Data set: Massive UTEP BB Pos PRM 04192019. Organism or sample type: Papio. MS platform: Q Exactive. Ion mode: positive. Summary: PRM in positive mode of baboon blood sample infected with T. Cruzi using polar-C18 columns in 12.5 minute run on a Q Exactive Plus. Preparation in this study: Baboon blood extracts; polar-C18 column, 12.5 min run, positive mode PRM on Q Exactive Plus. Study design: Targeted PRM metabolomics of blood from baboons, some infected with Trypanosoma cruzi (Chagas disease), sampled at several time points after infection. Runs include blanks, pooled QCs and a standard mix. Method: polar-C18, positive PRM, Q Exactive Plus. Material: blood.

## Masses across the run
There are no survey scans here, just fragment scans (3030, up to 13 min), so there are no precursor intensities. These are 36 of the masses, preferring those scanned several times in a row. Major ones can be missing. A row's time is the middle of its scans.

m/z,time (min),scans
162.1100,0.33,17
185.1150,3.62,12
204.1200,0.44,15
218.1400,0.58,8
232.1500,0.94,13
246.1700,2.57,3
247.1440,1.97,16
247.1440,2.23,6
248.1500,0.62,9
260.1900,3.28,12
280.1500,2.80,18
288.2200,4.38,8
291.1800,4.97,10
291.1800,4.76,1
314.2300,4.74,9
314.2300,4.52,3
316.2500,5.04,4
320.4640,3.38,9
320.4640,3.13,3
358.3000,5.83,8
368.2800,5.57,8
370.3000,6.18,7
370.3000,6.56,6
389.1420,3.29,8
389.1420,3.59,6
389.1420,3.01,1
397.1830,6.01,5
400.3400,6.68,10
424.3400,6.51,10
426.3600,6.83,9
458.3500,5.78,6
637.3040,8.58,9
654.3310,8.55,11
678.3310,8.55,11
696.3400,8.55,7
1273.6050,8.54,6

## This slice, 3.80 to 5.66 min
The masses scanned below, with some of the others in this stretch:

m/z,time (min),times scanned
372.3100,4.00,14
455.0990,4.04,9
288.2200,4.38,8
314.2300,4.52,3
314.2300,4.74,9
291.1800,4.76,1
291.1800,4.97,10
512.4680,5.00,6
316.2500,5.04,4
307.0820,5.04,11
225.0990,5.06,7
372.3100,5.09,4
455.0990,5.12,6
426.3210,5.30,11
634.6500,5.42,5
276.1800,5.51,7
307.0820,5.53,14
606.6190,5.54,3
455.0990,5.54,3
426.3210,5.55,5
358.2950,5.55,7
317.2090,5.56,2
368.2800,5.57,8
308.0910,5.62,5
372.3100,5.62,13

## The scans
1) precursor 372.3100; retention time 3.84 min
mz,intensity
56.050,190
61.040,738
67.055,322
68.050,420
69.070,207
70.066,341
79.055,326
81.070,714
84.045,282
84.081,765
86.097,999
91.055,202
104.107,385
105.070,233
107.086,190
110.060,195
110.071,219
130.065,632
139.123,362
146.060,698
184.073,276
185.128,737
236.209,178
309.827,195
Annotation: Tentative composition C21H42NO4+. A better scan would help confirm this.
Assigned peaks:
- m/z 130.065 C9H8N+
- m/z 110.060 C6H8NO+
- m/z 107.086 C8H11+
- m/z 105.070 C8H9+
- m/z 104.107 C5H14NO+
- m/z 91.055 C7H7+
- m/z 86.097 C5H12N+
- m/z 84.081 C5H10N+
- m/z 84.045 C4H6NO+
- m/z 81.070 C6H9+
- m/z 79.055 C6H7+
- m/z 70.066 C4H8N+
- m/z 69.070 C5H9+
- m/z 68.050 C4H6N+
- m/z 67.055 C5H7+
- m/z 56.050 C3H6N+

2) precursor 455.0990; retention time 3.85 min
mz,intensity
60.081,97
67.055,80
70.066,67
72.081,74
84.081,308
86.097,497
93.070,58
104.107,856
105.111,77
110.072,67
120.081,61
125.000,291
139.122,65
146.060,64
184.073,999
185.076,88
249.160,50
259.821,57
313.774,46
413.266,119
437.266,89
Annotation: Fragments with one fitting formula: 104.107 C5H14NO+, 93.070 C7H9+, 86.097 C5H12N+, 84.081 C5H10N+, 72.081 C4H10N+, 70.066 C4H8N+, 67.055 C5H7+, 60.081 C3H10N+. Commonly read as 104.107 (choline), 84.081 (lysine or pipecolate immonium), though other structures fit.

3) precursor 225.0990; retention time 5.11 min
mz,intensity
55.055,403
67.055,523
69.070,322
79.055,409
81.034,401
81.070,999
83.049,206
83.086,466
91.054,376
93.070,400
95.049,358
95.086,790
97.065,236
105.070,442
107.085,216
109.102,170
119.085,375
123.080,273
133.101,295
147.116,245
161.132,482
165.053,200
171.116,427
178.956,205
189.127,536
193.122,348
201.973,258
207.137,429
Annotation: Fragments with one fitting formula: 109.102 C8H13+, 105.070 C8H9+, 95.086 C7H11+, 93.070 C7H9+, 91.054 C7H7+, 83.086 C6H11+, 81.070 C6H9+, 79.055 C6H7+, 69.070 C5H9+, 67.055 C5H7+, 55.055 C4H7+. Commonly read as 91.054 (benzyl or tropylium), though other structures fit.

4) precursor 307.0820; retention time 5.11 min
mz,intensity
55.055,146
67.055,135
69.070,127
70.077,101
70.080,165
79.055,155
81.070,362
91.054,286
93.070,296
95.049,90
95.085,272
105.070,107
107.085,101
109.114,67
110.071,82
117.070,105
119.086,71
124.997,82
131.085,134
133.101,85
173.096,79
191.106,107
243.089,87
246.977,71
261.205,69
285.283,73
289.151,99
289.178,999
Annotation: Tentative composition C15H15O7+. The call may need more than this one scan.
Assigned peaks:
- m/z 191.106 C12H15O2+
- m/z 173.096 C12H13O+
- m/z 131.085 C10H11+
- m/z 119.086 C9H11+
- m/z 117.070 C9H9+
- m/z 107.085 C8H11+
- m/z 105.070 C8H9+
- m/z 95.085 C7H11+
- m/z 95.049 C6H7O+
- m/z 93.070 C7H9+
- m/z 91.054 C7H7+
- m/z 81.070 C6H9+
- m/z 79.055 C6H7+
- m/z 69.070 C5H9+
- m/z 67.055 C5H7+
- m/z 55.055 C4H7+

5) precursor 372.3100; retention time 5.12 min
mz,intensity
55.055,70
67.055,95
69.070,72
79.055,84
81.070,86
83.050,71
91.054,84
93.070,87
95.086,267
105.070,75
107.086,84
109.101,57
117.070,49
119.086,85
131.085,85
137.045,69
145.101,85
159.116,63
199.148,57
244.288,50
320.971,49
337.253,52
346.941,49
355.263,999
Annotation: Ion formula C21H42NO4+; adduct and structure open. A better scan would help confirm this. Much of the strong signal is not assigned to this ion.

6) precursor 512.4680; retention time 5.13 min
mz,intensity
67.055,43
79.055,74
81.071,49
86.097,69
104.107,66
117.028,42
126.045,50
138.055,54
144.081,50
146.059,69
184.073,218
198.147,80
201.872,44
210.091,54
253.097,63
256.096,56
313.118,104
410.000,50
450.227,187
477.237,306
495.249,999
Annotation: Fragments with one fitting formula: 104.107 C5H14NO+, 86.097 C5H12N+, 79.055 C6H7+.

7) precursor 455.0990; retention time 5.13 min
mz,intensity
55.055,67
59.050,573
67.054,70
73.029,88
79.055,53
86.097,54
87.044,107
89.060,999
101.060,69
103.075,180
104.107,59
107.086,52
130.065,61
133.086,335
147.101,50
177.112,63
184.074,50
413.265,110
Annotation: Fragments with one fitting formula: 107.086 C8H11+, 104.107 C5H14NO+, 89.060 C4H9O2+, 87.044 C4H7O2+, 86.097 C5H12N+, 79.055 C6H7+, 73.029 C3H5O2+, 67.054 C5H7+, 59.050 C3H7O+, 55.055 C4H7+. Commonly read as 89.060 (polyethylene glycol unit), though other structures fit.

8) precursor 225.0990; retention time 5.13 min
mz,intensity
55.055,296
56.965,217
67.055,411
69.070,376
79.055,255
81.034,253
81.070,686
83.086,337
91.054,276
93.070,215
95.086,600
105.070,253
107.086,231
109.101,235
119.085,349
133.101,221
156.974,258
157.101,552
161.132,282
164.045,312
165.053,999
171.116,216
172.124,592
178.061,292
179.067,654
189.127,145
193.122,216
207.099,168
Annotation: Fragments with one fitting formula: 109.101 C8H13+, 105.070 C8H9+, 95.086 C7H11+, 93.070 C7H9+, 91.054 C7H7+, 83.086 C6H11+, 81.070 C6H9+, 79.055 C6H7+, 69.070 C5H9+, 67.055 C5H7+, 55.055 C4H7+. Commonly read as 91.054 (benzyl or tropylium), though other structures fit.

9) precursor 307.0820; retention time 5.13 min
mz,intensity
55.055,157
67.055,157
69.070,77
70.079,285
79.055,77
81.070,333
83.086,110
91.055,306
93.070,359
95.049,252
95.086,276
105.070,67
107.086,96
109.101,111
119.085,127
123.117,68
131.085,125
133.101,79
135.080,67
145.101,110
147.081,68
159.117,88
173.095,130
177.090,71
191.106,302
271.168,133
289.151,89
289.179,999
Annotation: Fragments with one fitting formula: 159.117 C12H15+, 109.101 C8H13+, 107.086 C8H11+, 105.070 C8H9+, 95.086 C7H11+, 93.070 C7H9+, 91.055 C7H7+, 83.086 C6H11+, 81.070 C6H9+, 79.055 C6H7+, 69.070 C5H9+, 67.055 C5H7+, 55.055 C4H7+. Commonly read as 91.055 (benzyl or tropylium), though other structures fit.

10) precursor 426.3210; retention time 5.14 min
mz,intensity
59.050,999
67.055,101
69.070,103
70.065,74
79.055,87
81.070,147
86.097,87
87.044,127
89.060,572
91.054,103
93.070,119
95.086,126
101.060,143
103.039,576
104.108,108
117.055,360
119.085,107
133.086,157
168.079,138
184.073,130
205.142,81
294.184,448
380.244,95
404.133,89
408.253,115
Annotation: Tentative composition C24H44NO5+.
Assigned peaks:
- m/z 119.085 C9H11+
- m/z 117.055 C5H9O3+
- m/z 104.108 C5H14NO+
- m/z 103.039 C4H7O3+
- m/z 101.060 C5H9O2+
- m/z 95.086 C7H11+
- m/z 93.070 C7H9+
- m/z 91.054 C7H7+
- m/z 87.044 C4H7O2+
- m/z 86.097 C5H12N+
- m/z 81.070 C6H9+
- m/z 79.055 C6H7+
- m/z 70.065 C4H8N+
- m/z 69.070 C5H9+
- m/z 67.055 C5H7+
- m/z 59.050 C3H7O+

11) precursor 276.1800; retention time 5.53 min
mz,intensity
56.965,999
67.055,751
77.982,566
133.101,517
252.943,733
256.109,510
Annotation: Tentative composition C13H26NO5+. A better scan would help confirm this.

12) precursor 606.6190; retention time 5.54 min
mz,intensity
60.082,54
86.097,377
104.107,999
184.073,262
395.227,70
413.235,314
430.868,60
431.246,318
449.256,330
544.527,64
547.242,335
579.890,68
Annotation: Fragments with one fitting formula: 104.107 C5H14NO+, 86.097 C5H12N+, 60.082 C3H10N+. Commonly read as 104.107 (choline), though other structures fit.

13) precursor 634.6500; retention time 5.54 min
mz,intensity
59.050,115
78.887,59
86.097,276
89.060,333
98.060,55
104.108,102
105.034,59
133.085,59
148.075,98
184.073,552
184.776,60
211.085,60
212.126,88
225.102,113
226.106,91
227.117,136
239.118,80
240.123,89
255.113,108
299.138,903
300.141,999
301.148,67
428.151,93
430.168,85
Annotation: Fragments with one fitting formula: 104.108 C5H14NO+, 89.060 C4H9O2+, 86.097 C5H12N+, 59.050 C3H7O+. Commonly read as 89.060 (polyethylene glycol unit), though other structures fit.

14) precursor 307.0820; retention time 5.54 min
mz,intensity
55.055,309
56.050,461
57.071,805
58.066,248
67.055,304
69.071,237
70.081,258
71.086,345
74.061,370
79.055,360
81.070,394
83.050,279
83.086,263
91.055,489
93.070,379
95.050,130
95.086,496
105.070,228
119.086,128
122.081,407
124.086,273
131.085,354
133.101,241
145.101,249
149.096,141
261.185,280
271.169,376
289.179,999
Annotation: Tentative composition C15H15O7+. The call may need more than this one scan.
Assigned peaks:
- m/z 145.101 C11H13+
- m/z 131.085 C10H11+
- m/z 119.086 C9H11+
- m/z 105.070 C8H9+
- m/z 95.086 C7H11+
- m/z 95.050 C6H7O+
- m/z 93.070 C7H9+
- m/z 91.055 C7H7+
- m/z 83.050 C5H7O+
- m/z 81.070 C6H9+
- m/z 79.055 C6H7+
- m/z 69.071 C5H9+
- m/z 67.055 C5H7+
- m/z 57.071 C4H9+
- m/z 55.055 C4H7+

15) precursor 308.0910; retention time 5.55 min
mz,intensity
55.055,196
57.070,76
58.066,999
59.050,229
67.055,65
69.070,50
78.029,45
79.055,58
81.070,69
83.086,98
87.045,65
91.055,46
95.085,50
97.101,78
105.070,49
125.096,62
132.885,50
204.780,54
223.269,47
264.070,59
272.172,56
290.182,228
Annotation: Fragments with one fitting formula: 97.101 C7H13+, 87.045 C4H7O2+, 83.086 C6H11+, 81.070 C6H9+, 79.055 C6H7+, 69.070 C5H9+, 67.055 C5H7+, 59.050 C3H7O+, 58.066 C3H8N+, 57.070 C4H9+, 55.055 C4H7+. Candidate ion formulas, none certain: C18H14NO4+, score 0.27.

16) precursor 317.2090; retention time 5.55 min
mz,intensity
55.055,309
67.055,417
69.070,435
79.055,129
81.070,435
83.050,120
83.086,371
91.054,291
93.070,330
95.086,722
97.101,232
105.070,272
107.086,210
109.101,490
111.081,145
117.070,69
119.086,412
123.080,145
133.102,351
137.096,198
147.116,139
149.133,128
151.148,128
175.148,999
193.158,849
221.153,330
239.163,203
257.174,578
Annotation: Ion C20H29O3+, likely [M+H]+ of C20H28O3; structure open. A better scan would help confirm this.
Assigned peaks:
- m/z 239.163 C14H23O3+ (loss of C6H6)
- m/z 221.153 C14H21O2+ (loss of C6H8O)
- m/z 193.158 C13H21O+
- m/z 175.148 C13H19+
- m/z 151.148 C11H19+
- m/z 149.133 C11H17+
- m/z 147.116 C11H15+
- m/z 137.096 C9H13O+
- m/z 133.102 C10H13+
- m/z 123.080 C8H11O+
- m/z 119.086 C9H11+
- m/z 117.070 C9H9+
- m/z 111.081 C7H11O+
- m/z 109.101 C8H13+
- m/z 107.086 C8H11+
- m/z 105.070 C8H9+
- m/z 97.101 C7H13+
- m/z 95.086 C7H11+
- m/z 93.070 C7H9+
- m/z 91.054 C7H7+
- m/z 83.086 C6H11+
- m/z 83.050 C5H7O+
- m/z 81.070 C6H9+
- m/z 79.055 C6H7+
- m/z 69.070 C5H9+
- m/z 67.055 C5H7+
- m/z 55.055 C4H7+

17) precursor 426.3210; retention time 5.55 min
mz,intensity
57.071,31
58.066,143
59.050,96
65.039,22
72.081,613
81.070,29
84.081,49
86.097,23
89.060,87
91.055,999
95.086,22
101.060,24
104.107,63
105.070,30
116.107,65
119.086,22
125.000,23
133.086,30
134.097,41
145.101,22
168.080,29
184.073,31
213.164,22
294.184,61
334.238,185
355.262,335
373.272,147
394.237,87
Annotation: Ion formula C24H44NO5+; adduct and structure open. A better scan would help confirm this.
Assigned peaks:
- m/z 373.272 C24H37O3+ (loss of 2 H2O + NH3)
- m/z 355.262 C24H35O2+
- m/z 91.055 C7H7+
- m/z 59.050 C3H7O+

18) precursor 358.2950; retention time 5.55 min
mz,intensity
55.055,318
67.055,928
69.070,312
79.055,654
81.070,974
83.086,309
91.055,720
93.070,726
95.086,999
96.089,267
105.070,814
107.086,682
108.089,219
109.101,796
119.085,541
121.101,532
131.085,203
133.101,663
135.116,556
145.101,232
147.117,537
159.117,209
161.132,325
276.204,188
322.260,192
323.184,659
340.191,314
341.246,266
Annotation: Tentative composition C20H40NO4+. A better scan would help confirm this.
Assigned peaks:
- m/z 161.132 C12H17+
- m/z 159.117 C12H15+
- m/z 147.117 C11H15+
- m/z 145.101 C11H13+
- m/z 135.116 C10H15+
- m/z 133.101 C10H13+
- m/z 131.085 C10H11+
- m/z 121.101 C9H13+
- m/z 119.085 C9H11+
- m/z 109.101 C8H13+
- m/z 107.086 C8H11+
- m/z 105.070 C8H9+
- m/z 95.086 C7H11+
- m/z 93.070 C7H9+
- m/z 91.055 C7H7+
- m/z 83.086 C6H11+
- m/z 81.070 C6H9+
- m/z 79.055 C6H7+
- m/z 69.070 C5H9+
- m/z 67.055 C5H7+
- m/z 55.055 C4H7+

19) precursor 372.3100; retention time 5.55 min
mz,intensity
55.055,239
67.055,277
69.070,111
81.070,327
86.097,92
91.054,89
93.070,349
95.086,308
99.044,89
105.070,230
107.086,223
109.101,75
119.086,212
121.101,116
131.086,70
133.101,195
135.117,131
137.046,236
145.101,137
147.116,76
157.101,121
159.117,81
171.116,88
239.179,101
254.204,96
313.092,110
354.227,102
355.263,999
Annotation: Ion formula C21H42NO4+; adduct and structure open. A better scan would help confirm this.
Assigned peaks:
- m/z 171.116 C13H15+
- m/z 159.117 C12H15+
- m/z 157.101 C12H13+
- m/z 147.116 C11H15+
- m/z 145.101 C11H13+
- m/z 135.117 C10H15+
- m/z 133.101 C10H13+
- m/z 131.086 C10H11+
- m/z 121.101 C9H13+
- m/z 119.086 C9H11+
- m/z 109.101 C8H13+
- m/z 107.086 C8H11+
- m/z 105.070 C8H9+
- m/z 99.044 C5H7O2+
- m/z 95.086 C7H11+
- m/z 93.070 C7H9+
- m/z 91.054 C7H7+
- m/z 86.097 C5H12N+
- m/z 81.070 C6H9+
- m/z 69.070 C5H9+
- m/z 67.055 C5H7+
- m/z 55.055 C4H7+

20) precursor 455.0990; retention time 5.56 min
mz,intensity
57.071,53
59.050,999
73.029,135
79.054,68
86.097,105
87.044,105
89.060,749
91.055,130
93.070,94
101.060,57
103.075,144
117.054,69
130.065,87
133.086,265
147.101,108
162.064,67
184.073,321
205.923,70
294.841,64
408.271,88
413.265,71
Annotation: Fragments with one fitting formula: 117.054 C5H9O3+, 93.070 C7H9+, 91.055 C7H7+, 89.060 C4H9O2+, 87.044 C4H7O2+, 86.097 C5H12N+, 79.054 C6H7+, 73.029 C3H5O2+, 59.050 C3H7O+, 57.071 C4H9+. Commonly read as 89.060 (polyethylene glycol unit), though other structures fit.

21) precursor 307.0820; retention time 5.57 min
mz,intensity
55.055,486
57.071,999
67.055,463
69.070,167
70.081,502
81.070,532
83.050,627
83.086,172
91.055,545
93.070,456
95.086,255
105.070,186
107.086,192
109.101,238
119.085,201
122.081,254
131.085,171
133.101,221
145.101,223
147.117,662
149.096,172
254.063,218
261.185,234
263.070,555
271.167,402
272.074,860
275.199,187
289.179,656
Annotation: Tentative composition C16H11N4O3+. The call may need more than this one scan.

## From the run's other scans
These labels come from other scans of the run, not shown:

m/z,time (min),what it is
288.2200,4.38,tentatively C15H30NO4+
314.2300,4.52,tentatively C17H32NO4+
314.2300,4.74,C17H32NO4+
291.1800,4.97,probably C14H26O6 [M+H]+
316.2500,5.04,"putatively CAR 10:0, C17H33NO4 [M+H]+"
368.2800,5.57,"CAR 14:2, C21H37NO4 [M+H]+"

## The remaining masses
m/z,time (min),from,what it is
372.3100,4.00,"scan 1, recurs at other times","tentatively C21H42NO4+ (perhaps background, or a peak's tail)"
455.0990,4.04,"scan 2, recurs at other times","unlabelled (perhaps background, or a peak's tail)"
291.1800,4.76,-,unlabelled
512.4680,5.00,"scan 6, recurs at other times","unlabelled (perhaps background, or a peak's tail)"
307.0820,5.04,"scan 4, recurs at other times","tentatively C15H15O7+ (perhaps background, or a peak's tail)"
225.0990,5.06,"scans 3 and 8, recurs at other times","unlabelled (perhaps background, or a peak's tail)"
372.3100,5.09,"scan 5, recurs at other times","probably C21H42NO4+ (the spectrum may be mixed) (perhaps background, or a peak's tail)"
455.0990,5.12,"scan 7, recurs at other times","unlabelled (perhaps background, or a peak's tail)"
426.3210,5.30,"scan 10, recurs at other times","tentatively C24H44NO5+ (perhaps background, or a peak's tail)"
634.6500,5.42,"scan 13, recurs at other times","unlabelled (perhaps background, or a peak's tail)"
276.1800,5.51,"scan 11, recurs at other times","tentatively C13H26NO5+ (perhaps background, or a peak's tail)"
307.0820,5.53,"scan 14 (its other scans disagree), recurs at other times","tentatively C15H15O7+ (perhaps background, or a peak's tail)"
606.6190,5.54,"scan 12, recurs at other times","unlabelled (perhaps background, or a peak's tail)"
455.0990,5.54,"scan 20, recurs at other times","unlabelled (perhaps background, or a peak's tail)"
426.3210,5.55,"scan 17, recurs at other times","probably C24H44NO5+ (perhaps background, or a peak's tail)"
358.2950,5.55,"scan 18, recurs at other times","tentatively C20H40NO4+ (perhaps background, or a peak's tail)"
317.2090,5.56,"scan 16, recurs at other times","probably C20H28O3 [M+H]+ (perhaps background, or a peak's tail)"
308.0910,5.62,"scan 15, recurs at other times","unlabelled (perhaps background, or a peak's tail)"
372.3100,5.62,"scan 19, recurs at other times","probably C21H42NO4+ (perhaps background, or a peak's tail)"